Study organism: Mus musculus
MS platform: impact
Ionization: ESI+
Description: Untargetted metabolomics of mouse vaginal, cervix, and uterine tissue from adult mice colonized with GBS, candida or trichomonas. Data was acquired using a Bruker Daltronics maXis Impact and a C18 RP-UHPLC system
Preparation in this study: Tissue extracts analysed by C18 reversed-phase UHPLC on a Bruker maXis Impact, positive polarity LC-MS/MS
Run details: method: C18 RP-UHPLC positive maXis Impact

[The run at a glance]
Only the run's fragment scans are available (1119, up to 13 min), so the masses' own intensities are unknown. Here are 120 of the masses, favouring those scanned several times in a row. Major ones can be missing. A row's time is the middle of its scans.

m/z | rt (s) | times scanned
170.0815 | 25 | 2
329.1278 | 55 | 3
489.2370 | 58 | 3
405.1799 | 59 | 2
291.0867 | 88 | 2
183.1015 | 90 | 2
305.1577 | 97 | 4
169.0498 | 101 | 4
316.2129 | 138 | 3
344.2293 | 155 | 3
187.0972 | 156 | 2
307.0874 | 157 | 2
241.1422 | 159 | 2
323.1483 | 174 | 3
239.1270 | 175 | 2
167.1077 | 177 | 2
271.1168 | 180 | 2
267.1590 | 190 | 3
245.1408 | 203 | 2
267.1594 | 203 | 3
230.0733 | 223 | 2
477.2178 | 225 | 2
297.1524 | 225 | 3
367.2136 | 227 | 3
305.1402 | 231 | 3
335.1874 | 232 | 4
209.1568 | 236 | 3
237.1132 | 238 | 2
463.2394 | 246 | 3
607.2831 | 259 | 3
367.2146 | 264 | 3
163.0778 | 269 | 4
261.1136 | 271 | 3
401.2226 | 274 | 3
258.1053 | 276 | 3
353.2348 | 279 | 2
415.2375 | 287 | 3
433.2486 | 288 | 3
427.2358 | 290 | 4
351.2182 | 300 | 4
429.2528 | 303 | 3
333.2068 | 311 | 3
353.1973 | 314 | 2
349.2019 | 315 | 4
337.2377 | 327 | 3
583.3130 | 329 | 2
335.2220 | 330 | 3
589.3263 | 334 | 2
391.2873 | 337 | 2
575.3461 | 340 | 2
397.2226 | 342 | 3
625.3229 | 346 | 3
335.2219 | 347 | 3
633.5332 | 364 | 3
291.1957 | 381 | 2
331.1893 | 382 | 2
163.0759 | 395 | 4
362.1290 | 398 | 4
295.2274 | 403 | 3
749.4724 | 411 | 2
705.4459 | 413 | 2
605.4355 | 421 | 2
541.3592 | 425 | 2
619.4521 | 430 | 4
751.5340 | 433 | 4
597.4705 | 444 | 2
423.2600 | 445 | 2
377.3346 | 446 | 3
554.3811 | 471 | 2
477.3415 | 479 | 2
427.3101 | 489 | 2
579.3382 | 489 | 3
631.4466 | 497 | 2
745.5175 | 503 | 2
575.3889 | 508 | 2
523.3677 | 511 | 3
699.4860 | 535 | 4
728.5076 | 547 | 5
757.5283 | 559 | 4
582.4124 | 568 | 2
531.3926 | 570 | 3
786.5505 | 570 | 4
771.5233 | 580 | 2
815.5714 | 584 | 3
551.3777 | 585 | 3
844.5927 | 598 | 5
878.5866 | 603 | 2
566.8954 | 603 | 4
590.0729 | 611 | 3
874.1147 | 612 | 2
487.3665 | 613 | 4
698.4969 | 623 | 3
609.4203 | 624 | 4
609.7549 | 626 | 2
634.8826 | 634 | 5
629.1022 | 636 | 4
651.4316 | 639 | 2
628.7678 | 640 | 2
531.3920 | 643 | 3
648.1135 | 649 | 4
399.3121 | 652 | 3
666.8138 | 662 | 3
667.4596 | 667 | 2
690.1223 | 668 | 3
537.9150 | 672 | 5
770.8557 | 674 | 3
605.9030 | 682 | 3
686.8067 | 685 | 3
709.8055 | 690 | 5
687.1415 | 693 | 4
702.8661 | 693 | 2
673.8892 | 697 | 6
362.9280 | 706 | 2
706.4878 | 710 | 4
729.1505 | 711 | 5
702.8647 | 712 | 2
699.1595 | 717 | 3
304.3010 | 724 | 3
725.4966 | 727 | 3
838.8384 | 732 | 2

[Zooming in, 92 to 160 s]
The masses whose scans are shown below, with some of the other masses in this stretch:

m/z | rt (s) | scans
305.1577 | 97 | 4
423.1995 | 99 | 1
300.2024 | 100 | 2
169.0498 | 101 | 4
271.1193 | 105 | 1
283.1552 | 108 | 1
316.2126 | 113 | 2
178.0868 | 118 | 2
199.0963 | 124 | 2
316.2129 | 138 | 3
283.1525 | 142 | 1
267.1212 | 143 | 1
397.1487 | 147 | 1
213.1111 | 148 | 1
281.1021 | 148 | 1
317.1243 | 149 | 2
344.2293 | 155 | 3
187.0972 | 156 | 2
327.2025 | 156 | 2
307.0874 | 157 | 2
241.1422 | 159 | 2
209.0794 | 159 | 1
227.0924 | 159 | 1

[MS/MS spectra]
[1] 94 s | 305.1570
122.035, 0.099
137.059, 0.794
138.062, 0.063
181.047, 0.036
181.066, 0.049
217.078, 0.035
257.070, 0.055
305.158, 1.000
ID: No annotation.

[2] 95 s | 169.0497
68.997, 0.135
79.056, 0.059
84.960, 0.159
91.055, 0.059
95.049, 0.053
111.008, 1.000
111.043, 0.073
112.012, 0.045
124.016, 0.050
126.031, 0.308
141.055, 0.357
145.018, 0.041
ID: Tentatively 2,6-Dimethoxyquinone, COC1=CC(=O)C=C(OC)C1=O (C8H8O4, [M+H]+).
Chance of each structure for C8H8O4 [M+H]+:
- 2,6-Dimethoxyquinone, COC1=CC(=O)C=C(OC)C1=O (0.60)
- 2,5-Dimethoxy-1,4-benzoquinone, COC1=CC(=O)C(OC)=CC1=O (0.14)
- 4,5-dimethoxycyclohexa-3,5-diene-1,2-dione, COC1=CC(=O)C(=O)C=C1OC (0.05)
- 3,5-dimethoxycyclohexa-3,5-diene-1,2-dione, COC1=CC(=O)C(=O)C(OC)=C1 (0.04)
- not listed (0.17)
Peak assignments:
- 68.997 C3HO2+
- 91.055 C7H7+ (loss of CH2O4)
- 95.049 C6H7O+ (loss of C2H2O3)
- 111.008 C5H3O3+ (loss of C3H6O)
- 126.031 C6H6O3+•
- 141.055 C7H9O3+ (loss of CO)

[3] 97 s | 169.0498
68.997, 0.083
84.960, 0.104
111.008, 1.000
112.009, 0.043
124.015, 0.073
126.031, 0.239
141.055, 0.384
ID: Tentatively 2,6-Dimethoxyquinone, COC1=CC(=O)C=C(OC)C1=O (C8H8O4, [M+H]+). Likely class: Organooxygen compounds.
Chance of each structure for C8H8O4 [M+H]+:
- 2,6-Dimethoxyquinone, COC1=CC(=O)C=C(OC)C1=O (0.59)
- 2,5-Dimethoxy-1,4-benzoquinone, COC1=CC(=O)C(OC)=CC1=O (0.14)
- 4,5-dimethoxycyclohexa-3,5-diene-1,2-dione, COC1=CC(=O)C(=O)C=C1OC (0.05)
- 3,5-dimethoxycyclohexa-3,5-diene-1,2-dione, COC1=CC(=O)C(=O)C(OC)=C1 (0.04)
- not listed (0.18)
Peak assignments:
- 68.997 C3HO2+
- 111.008 C5H3O3+ (loss of C3H6O)
- 126.031 C6H6O3+•
- 141.055 C7H9O3+ (loss of CO)

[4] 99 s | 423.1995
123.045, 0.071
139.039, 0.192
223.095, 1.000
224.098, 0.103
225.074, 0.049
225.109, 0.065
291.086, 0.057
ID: Ion formula C20H32NaO8+; adduct and structure open.
Peak assignments:
- 123.045 C7H7O2+
- 139.039 C7H7O3+
- 223.095 C10H16NaO4+
- 225.074 C9H14NaO5+
- 291.086 C13H16NaO6+

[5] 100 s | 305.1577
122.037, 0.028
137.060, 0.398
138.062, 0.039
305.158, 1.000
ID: Candidate ion formulas, none certain: C18H25O2S+ 0.14.

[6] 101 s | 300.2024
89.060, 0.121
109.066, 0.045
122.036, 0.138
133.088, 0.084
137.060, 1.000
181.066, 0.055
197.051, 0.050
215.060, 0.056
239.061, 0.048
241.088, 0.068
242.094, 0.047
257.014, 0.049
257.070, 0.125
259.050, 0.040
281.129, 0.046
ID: Tentative composition C12H30NO7+. This spectrum alone may not be enough to confirm it.
Chance of each structure for C12H26O7 [M+NH4]+:
- Hexaethylene glycol, OCCOCCOCCOCCOCCOCCO (0.43)
- not listed (0.57)
Peak assignments:
- 89.060 C4H9O2+
- 109.066 C7H9O+
- 122.036 C7H6O2+•
- 137.060 C8H9O2+

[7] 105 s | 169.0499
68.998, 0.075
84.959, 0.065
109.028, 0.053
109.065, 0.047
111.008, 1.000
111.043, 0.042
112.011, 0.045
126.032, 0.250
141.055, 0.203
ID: Tentatively 2,6-Dimethoxyquinone, COC1=CC(=O)C=C(OC)C1=O (C8H8O4, [M+H]+).
Chance of each structure for C8H8O4 [M+H]+:
- 2,6-Dimethoxyquinone, COC1=CC(=O)C=C(OC)C1=O (0.59)
- 2,5-Dimethoxy-1,4-benzoquinone, COC1=CC(=O)C(OC)=CC1=O (0.14)
- 4,5-dimethoxycyclohexa-3,5-diene-1,2-dione, COC1=CC(=O)C(=O)C=C1OC (0.05)
- 3,5-dimethoxycyclohexa-3,5-diene-1,2-dione, COC1=CC(=O)C(=O)C(OC)=C1 (0.04)
- not listed (0.18)
Peak assignments:
- 68.998 C3HO2+
- 111.008 C5H3O3+ (loss of C3H6O)
- 126.032 C6H6O3+•
- 141.055 C7H9O3+ (loss of CO)

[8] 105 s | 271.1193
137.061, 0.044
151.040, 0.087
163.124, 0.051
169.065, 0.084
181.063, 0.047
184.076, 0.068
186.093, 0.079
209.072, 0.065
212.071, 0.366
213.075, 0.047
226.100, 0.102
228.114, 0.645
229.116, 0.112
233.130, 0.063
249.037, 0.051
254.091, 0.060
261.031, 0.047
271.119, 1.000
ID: Tentative composition C14H15N4O2+.
Peak assignments:
- 137.061 C8H9O2+
- 184.076 C12H10NO+ (loss of C2H5N3O)
- 186.093 C12H12NO+ (loss of C2H3N3O)
- 209.072 C13H9N2O+ (loss of CH6N2O)
- 212.071 C13H10NO2+ (loss of CH5N3)
- 226.100 C13H12N3O+ (loss of CH3NO)
- 228.114 C13H14N3O+ (loss of HNCO)
- 271.119 precursor

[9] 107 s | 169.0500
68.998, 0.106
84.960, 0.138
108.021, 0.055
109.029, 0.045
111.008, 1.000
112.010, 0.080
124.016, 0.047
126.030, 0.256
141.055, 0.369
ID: Tentatively 2,6-Dimethoxyquinone, COC1=CC(=O)C=C(OC)C1=O (C8H8O4, [M+H]+).
Chance of each structure for C8H8O4 [M+H]+:
- 2,6-Dimethoxyquinone, COC1=CC(=O)C=C(OC)C1=O (0.60)
- 2,5-Dimethoxy-1,4-benzoquinone, COC1=CC(=O)C(OC)=CC1=O (0.14)
- 4,5-dimethoxycyclohexa-3,5-diene-1,2-dione, COC1=CC(=O)C(=O)C=C1OC (0.05)
- 3,5-dimethoxycyclohexa-3,5-diene-1,2-dione, COC1=CC(=O)C(=O)C(OC)=C1 (0.04)
- not listed (0.17)
Peak assignments:
- 68.998 C3HO2+
- 109.029 C6H5O2+ (loss of C2H4O2)
- 111.008 C5H3O3+ (loss of C3H6O)
- 141.055 C7H9O3+ (loss of CO)

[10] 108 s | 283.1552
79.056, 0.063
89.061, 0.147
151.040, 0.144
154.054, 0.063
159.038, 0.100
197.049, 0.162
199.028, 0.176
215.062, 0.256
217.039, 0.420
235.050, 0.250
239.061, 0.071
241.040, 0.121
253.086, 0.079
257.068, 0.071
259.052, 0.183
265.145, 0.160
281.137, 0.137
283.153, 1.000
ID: Losses from the precursor: H2O to 265.145. Low-mass fragments fit 89.061 C4H9O2+. Commonly read as 89.061 (polyethylene glycol unit), though other structures fit.

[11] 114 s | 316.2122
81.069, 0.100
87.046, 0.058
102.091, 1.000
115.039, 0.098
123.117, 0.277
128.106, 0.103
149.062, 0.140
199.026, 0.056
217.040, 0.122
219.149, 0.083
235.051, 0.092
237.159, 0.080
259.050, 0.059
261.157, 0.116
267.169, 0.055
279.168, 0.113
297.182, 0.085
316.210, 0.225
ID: C16H30NO5+; most likely C16H29NO5 as [M+H]+. No structure assigned. This scan alone may not settle the call.
Chance of each structure for C16H29NO5 [M+H]+:
- COC(=O)CCC(=O)OCCN1C(C)(C)CC(O)CC1(C)C (0.09)
- CC1(C)CC(OC(=O)CCCC(=O)O)CC(C)(C)N1CCO (in silico) (0.03)
- not listed (0.88)
Peak assignments:
- 102.091 C5H12NO+
- 115.039 C5H7O3+
- 123.117 C9H15+
- 149.062 C9H9O2+

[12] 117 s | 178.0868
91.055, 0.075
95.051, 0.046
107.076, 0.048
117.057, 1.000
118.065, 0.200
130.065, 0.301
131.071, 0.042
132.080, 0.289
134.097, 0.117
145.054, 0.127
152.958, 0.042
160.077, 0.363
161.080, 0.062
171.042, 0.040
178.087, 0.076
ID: C10H12NO2+; most likely C10H11NO2 as [M+H]+. No structure assigned.
Chance of each structure for C10H11NO2 [M+H]+:
- 3-[2-(methylamino)phenyl]prop-2-enoic acid, CNc1ccccc1C=CC(=O)O (0.33)
- not listed (0.67)
Peak assignments:
- 91.055 C7H7+ (loss of C3H5NO2)
- 95.051 C6H7O+ (loss of C4H5NO)
- 117.057 C8H7N+•
- 118.065 C8H8N+ (loss of C2H4O2)
- 134.097 C9H12N+ (loss of CO2)
- 145.054 C9H7NO+•
- 160.077 C10H10NO+ (loss of H2O)
- 178.087 precursor

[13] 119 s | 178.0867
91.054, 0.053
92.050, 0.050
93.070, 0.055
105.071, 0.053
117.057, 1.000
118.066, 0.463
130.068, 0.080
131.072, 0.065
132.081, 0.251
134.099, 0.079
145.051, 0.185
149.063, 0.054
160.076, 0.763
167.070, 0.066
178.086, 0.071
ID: C10H12NO2+; most likely C10H11NO2 as [M+H]+. No structure assigned.
Chance of each structure for C10H11NO2 [M+H]+:
- 3-[2-(methylamino)phenyl]prop-2-enoic acid, CNc1ccccc1C=CC(=O)O (0.33)
- not listed (0.67)
Peak assignments:
- 91.054 C7H7+ (loss of C3H5NO2)
- 92.050 C6H6N+ (loss of C4H6O2)
- 93.070 C7H9+ (loss of C3H3NO2)
- 105.071 C8H9+ (loss of C2H3NO2)
- 117.057 C8H7N+•
- 118.066 C8H8N+ (loss of C2H4O2)
- 132.081 C9H10N+ (loss of CH2O2)
- 160.076 C10H10NO+ (loss of H2O)
- 178.086 precursor

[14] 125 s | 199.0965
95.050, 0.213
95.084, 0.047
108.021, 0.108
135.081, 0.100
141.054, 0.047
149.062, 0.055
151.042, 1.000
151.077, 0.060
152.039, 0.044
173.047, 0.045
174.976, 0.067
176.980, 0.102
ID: Tentative composition C10H15O4+. This spectrum alone may not be enough to confirm it. Much of the strong signal is not assigned to this ion.

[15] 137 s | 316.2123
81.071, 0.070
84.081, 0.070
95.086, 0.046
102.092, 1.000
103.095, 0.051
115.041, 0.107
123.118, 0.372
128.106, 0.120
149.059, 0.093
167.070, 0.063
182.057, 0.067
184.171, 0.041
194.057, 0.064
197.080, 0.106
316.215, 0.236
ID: C16H30NO5+; most likely C16H29NO5 as [M+H]+. No structure assigned. This scan alone may not settle the call.
Chance of each structure for C16H29NO5 [M+H]+:
- COC(=O)CCC(=O)OCCN1C(C)(C)CC(O)CC1(C)C (0.09)
- CC1(C)CC(OC(=O)CCCC(=O)O)CC(C)(C)N1CCO (in silico) (0.03)
- not listed (0.88)
Peak assignments:
- 81.071 C6H9+
- 84.081 C5H10N+
- 95.086 C7H11+
- 102.092 C5H12NO+
- 115.041 C5H7O3+
- 123.118 C9H15+
- 149.059 C9H9O2+
- 167.070 C9H11O3+
- 184.171 C11H22NO+
- 316.215 precursor

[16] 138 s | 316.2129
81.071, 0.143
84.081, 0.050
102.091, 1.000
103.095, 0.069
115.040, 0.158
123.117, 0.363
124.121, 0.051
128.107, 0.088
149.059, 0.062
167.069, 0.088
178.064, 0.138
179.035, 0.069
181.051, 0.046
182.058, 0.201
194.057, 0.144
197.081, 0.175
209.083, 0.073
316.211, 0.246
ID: C16H30NO5+; most likely C16H29NO5 as [M+H]+. No structure assigned. This scan alone may not settle the call.
Chance of each structure for C16H29NO5 [M+H]+:
- COC(=O)CCC(=O)OCCN1C(C)(C)CC(O)CC1(C)C (0.09)
- CC1(C)CC(OC(=O)CCCC(=O)O)CC(C)(C)N1CCO (in silico) (0.03)
- not listed (0.88)
Peak assignments:
- 81.071 C6H9+
- 84.081 C5H10N+
- 102.091 C5H12NO+
- 115.040 C5H7O3+
- 123.117 C9H15+
- 128.107 C7H14NO+
- 149.059 C9H9O2+
- 316.211 precursor

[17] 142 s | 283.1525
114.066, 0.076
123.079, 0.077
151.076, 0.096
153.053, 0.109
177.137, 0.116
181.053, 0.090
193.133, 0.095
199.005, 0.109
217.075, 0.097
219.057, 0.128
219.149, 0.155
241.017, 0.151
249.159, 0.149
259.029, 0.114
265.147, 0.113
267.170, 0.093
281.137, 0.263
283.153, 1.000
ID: Tentative composition C13H24NaO5+. This spectrum alone may not be enough to confirm it.

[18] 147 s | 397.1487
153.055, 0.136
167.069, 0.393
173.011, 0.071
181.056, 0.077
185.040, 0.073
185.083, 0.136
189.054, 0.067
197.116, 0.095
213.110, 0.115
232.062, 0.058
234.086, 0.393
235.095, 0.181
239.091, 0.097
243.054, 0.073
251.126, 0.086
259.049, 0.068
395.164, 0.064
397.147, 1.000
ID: Tentative composition C17H26NaO9+. Another ion of the same compound would help confirm this.
Peak assignments:
- 153.055 C8H9O3+
- 167.069 C7H12NaO3+
- 185.083 C9H13O4+
- 189.054 C9H10NaO3+
- 197.116 C9H18NaO3+
- 213.110 C9H18NaO4+
- 234.086 C11H15NaO4+•
- 235.095 C11H16NaO4+
- 239.091 C10H16NaO5+
- 251.126 C12H20NaO4+
- 397.147 precursor

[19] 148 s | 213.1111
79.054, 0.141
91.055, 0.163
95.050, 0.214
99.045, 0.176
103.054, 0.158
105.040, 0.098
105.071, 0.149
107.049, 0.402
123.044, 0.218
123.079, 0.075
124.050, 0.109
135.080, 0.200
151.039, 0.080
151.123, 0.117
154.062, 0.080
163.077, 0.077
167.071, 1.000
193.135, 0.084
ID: C11H17O4+; most likely C11H16O4 as [M+H]+. No structure assigned. Likely class: Phenols.
Peak assignments:
- 79.054 C6H7+
- 91.055 C7H7+
- 95.050 C6H7O+
- 99.045 C5H7O2+
- 103.054 C8H7+
- 105.071 C8H9+
- 107.049 C7H7O+
- 123.044 C7H7O2+ (loss of C4H10O2)
- 135.080 C9H11O+ (loss of C2H6O3)
- 151.039 C8H7O3+
- 163.077 C10H11O2+
- 167.071 C9H11O3+ (loss of C2H6O)

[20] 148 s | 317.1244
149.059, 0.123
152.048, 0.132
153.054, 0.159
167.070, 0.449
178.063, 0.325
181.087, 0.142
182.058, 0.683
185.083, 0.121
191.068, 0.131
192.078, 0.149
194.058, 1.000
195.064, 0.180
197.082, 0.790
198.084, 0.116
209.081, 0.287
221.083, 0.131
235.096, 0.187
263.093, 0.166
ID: C14H21O8+; most likely C14H20O8 as [M+H]+. No structure assigned.
Peak assignments:
- 152.048 C8H8O3+•
- 178.063 C10H10O3+•
- 181.087 C10H13O3+
- 182.058 C9H10O4+•
- 185.083 C9H13O4+
- 192.078 C11H12O3+•
- 194.058 C10H10O4+•
- 197.082 C10H13O4+
- 209.081 C11H13O4+
- 221.083 C12H13O4+
- 263.093 C14H15O5+ (loss of 3 H2O)

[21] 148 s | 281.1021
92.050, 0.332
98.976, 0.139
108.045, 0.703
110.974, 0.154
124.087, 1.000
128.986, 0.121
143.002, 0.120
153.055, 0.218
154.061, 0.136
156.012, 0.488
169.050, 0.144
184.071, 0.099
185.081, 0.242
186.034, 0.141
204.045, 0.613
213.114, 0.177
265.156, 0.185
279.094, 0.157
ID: Low-mass fragments fit 154.061 C6H8N3O2+, 92.050 C6H6N+.

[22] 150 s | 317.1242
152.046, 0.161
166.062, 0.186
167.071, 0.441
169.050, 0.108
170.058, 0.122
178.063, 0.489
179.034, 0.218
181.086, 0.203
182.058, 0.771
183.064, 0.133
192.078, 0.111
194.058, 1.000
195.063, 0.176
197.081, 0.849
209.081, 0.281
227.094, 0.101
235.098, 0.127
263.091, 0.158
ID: C14H21O8+; most likely C14H20O8 as [M+H]+. No structure assigned.
Peak assignments:
- 166.062 C9H10O3+•
- 167.071 C9H11O3+
- 169.050 C8H9O4+
- 170.058 C8H10O4+•
- 178.063 C10H10O3+•
- 181.086 C10H13O3+
- 182.058 C9H10O4+•
- 194.058 C10H10O4+•
- 197.081 C10H13O4+
- 209.081 C11H13O4+
- 227.094 C11H15O5+ (loss of C3H6O3)
- 235.098 C13H15O4+
- 263.091 C14H15O5+ (loss of 3 H2O)

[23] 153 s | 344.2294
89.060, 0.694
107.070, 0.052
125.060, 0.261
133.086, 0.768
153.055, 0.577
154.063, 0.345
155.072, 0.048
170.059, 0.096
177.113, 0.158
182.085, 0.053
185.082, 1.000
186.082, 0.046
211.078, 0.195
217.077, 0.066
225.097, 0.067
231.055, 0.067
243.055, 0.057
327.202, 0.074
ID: [M+NH4]+ of C14H30O8, probably heptaethylene glycol, OCCOCCOCCOCCOCCOCCOCCO. Likely class: Organooxygen compounds.
Chance of each structure for C14H30O8 [M+NH4]+:
- heptaethylene glycol, OCCOCCOCCOCCOCCOCCOCCO (0.83)
- not listed (0.17)
Peak assignments:
- 89.060 C4H9O2+ (piece *CCOCCO)
- 125.060 C7H9O2+
- 133.086 C6H13O3+ (piece *CCOCCOCCO)
- 153.055 C8H9O3+
- 154.063 C8H10O3+•
- 155.072 C8H11O3+
- 177.113 C8H17O4+ (piece *CCOCCOCCOCCO)
- 185.082 C9H13O4+
- 327.202 C14H31O8+ (loss of NH3)

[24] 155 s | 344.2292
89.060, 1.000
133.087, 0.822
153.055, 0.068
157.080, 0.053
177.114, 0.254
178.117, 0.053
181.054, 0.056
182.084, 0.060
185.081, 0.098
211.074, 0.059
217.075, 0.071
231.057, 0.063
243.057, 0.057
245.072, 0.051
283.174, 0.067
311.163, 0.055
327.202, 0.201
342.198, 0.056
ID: [M+NH4]+ of C14H30O8, probably heptaethylene glycol, OCCOCCOCCOCCOCCOCCOCCO.
Chance of each structure for C14H30O8 [M+NH4]+:
- heptaethylene glycol, OCCOCCOCCOCCOCCOCCOCCO (0.90)
- not listed (0.10)
Peak assignments:
- 89.060 C4H9O2+ (piece *CCOCCO)
- 133.087 C6H13O3+ (piece *CCOCCOCCO)
- 153.055 C8H9O3+
- 177.114 C8H17O4+ (piece *CCOCCOCCOCCO)
- 185.081 C9H13O4+
- 327.202 C14H31O8+ (loss of NH3)

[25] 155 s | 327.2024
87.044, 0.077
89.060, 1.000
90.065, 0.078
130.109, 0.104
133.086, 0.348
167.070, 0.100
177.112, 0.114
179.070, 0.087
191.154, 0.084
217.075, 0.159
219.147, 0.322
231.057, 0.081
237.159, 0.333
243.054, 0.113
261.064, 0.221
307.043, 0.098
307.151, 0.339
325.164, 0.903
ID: Appears at about the same time as scan 23, and the two masses fit one molecule, C14H30O8, as [M+NH4]+ there and [M+H]+ here. Tentatively heptaethylene glycol, OCCOCCOCCOCCOCCOCCOCCO (C14H30O8, [M+H]+). Much of the strong signal is not assigned to this ion.

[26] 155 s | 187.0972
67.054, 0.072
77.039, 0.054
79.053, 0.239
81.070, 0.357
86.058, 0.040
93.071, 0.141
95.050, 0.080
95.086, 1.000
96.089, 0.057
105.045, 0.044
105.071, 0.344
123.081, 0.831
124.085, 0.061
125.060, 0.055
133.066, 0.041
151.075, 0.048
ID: C9H15O4+; most likely C9H14O4 as [M+H]+. No structure assigned.
Peak assignments:
- 67.054 C5H7+
- 77.039 C6H5+
- 81.070 C6H9+
- 93.071 C7H9+ (loss of C2H6O4)
- 95.050 C6H7O+ (loss of C3H8O3)
- 95.086 C7H11+ (loss of C2H4O4)
- 105.071 C8H9+
- 123.081 C8H11O+ (loss of CH2O2 + H2O)
- 125.060 C7H9O2+ (loss of C2H6O2)
- 133.066 C9H9O+ (loss of 3 H2O)

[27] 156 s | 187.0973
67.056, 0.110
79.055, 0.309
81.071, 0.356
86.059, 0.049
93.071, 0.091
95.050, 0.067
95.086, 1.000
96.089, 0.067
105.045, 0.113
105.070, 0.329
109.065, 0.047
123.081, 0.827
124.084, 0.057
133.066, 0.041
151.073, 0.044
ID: C9H15O4+; most likely C9H14O4 as [M+H]+. No structure assigned.
Peak assignments:
- 67.056 C5H7+
- 79.055 C6H7+
- 81.071 C6H9+
- 93.071 C7H9+ (loss of C2H6O4)
- 95.050 C6H7O+ (loss of C3H8O3)
- 95.086 C7H11+ (loss of C2H4O4)
- 105.070 C8H9+
- 109.065 C7H9O+ (loss of C2H6O3)
- 123.081 C8H11O+ (loss of CH2O2 + H2O)
- 133.066 C9H9O+ (loss of 3 H2O)

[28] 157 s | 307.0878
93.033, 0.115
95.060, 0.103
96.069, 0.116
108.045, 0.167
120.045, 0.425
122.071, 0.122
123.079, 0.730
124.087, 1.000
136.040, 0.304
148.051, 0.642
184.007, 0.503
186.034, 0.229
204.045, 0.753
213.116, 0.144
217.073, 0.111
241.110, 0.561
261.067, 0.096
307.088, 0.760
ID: [M+H]+ of C13H14N4O3S, probably Cc1cc(C)nc(NS(=O)(=O)c2ccc(NC=O)cc2)n1. Likely class: Benzene and substituted derivatives.
Chance of each structure for C13H14N4O3S [M+H]+:
- Cc1cc(C)nc(NS(=O)(=O)c2ccc(NC=O)cc2)n1 (0.72)
- not listed (0.28)
Peak assignments:
- 93.033 C6H5O+
- 95.060 C5H7N2+
- 108.045 C6H6NO+
- 120.045 C7H6NO+ (piece *c1ccc(NC=O)cc1)
- 122.071 C6H8N3+ (piece *Nc1nc(C)cc(C)n1)
- 123.079 C6H9N3+•
- 124.087 C6H10N3+ (piece *Nc1nc(C)cc(C)n1)
- 136.040 C7H6NO2+
- 148.051 C7H6N3O+
- 184.007 C7H6NO3S+ (piece *S(=O)(=O)c1ccc(NC=O)cc1)
- 186.034 C6H8N3O2S+ (piece *S(=O)(=O)Nc1nc(C)cc(C)n1)
- 204.045 C6H10N3O3S+
- 213.116 C12H13N4+ (loss of CH2O3S)
- 217.073 C10H9N4O2+ (loss of C3H6OS)
- 241.110 C13H13N4O+ (loss of H2O2S)
- 307.088 precursor

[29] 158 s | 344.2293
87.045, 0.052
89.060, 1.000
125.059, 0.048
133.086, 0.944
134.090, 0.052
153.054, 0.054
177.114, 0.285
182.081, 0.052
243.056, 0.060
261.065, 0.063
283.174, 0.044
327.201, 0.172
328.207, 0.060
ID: Best structure, with high confidence: heptaethylene glycol, OCCOCCOCCOCCOCCOCCOCCO (C14H30O8, [M+NH4]+).
Chance of each structure for C14H30O8 [M+NH4]+:
- heptaethylene glycol, OCCOCCOCCOCCOCCOCCOCCO (0.93)
- not listed (0.07)
Peak assignments:
- 87.045 C4H7O2+
- 89.060 C4H9O2+ (piece *CCOCCO)
- 133.086 C6H13O3+ (piece *CCOCCOCCO)
- 177.114 C8H17O4+ (piece *CCOCCOCCOCCO)
- 182.081 C9H12NO3+
- 327.201 C14H31O8+ (loss of NH3)

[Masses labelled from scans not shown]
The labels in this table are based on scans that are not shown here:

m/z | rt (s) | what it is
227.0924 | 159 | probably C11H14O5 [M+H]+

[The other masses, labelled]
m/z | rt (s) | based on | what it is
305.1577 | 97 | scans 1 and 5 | no label
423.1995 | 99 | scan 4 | C20H32NaO8+
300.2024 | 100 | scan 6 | tentatively C12H30NO7+
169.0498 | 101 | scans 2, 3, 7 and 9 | tentatively 2,6-Dimethoxyquinone, C8H8O4 [M+H]+
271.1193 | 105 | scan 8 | tentatively C14H15N4O2+
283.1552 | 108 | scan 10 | no label
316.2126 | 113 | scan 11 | probably C16H29NO5 [M+H]+
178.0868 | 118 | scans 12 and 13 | probably C10H11NO2 [M+H]+
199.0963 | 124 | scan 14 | tentatively C10H15O4+ (the spectrum may be mixed)
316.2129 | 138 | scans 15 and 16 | probably C16H29NO5 [M+H]+
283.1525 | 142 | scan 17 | tentatively C13H24NaO5+
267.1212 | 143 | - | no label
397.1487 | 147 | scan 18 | tentatively C17H26NaO9+
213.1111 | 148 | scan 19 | probably C11H16O4 [M+H]+
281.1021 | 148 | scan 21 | no label
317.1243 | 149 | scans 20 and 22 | probably C14H20O8 [M+H]+
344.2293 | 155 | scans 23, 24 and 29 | likely heptaethylene glycol, C14H30O8 [M+NH4]+, usually a lab contaminant
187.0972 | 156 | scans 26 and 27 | probably C9H14O4 [M+H]+
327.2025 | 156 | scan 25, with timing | probably [M+H]+ of the molecule that gives 344.2293 (likely heptaethylene glycol), usually a lab contaminant
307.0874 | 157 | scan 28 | likely Cc1cc(C)nc(NS(=O)(=O)c2ccc(NC=O)cc2)n1, C13H14N4O3S [M+H]+
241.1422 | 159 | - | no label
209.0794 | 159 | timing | probably [M+Na]+ of the molecule that gives 187.0972 (C9H14O4)

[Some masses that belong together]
- At 155 s, 2 masses probably come from one molecule, likely heptaethylene glycol (C14H30O8), usually a lab contaminant: 344.2293 [M+NH4]+ and 327.2025 [M+H]+.
- At 156 s, 2 masses probably come from one molecule, C9H14O4: 187.0972 [M+H]+ and 209.0794 [M+Na]+.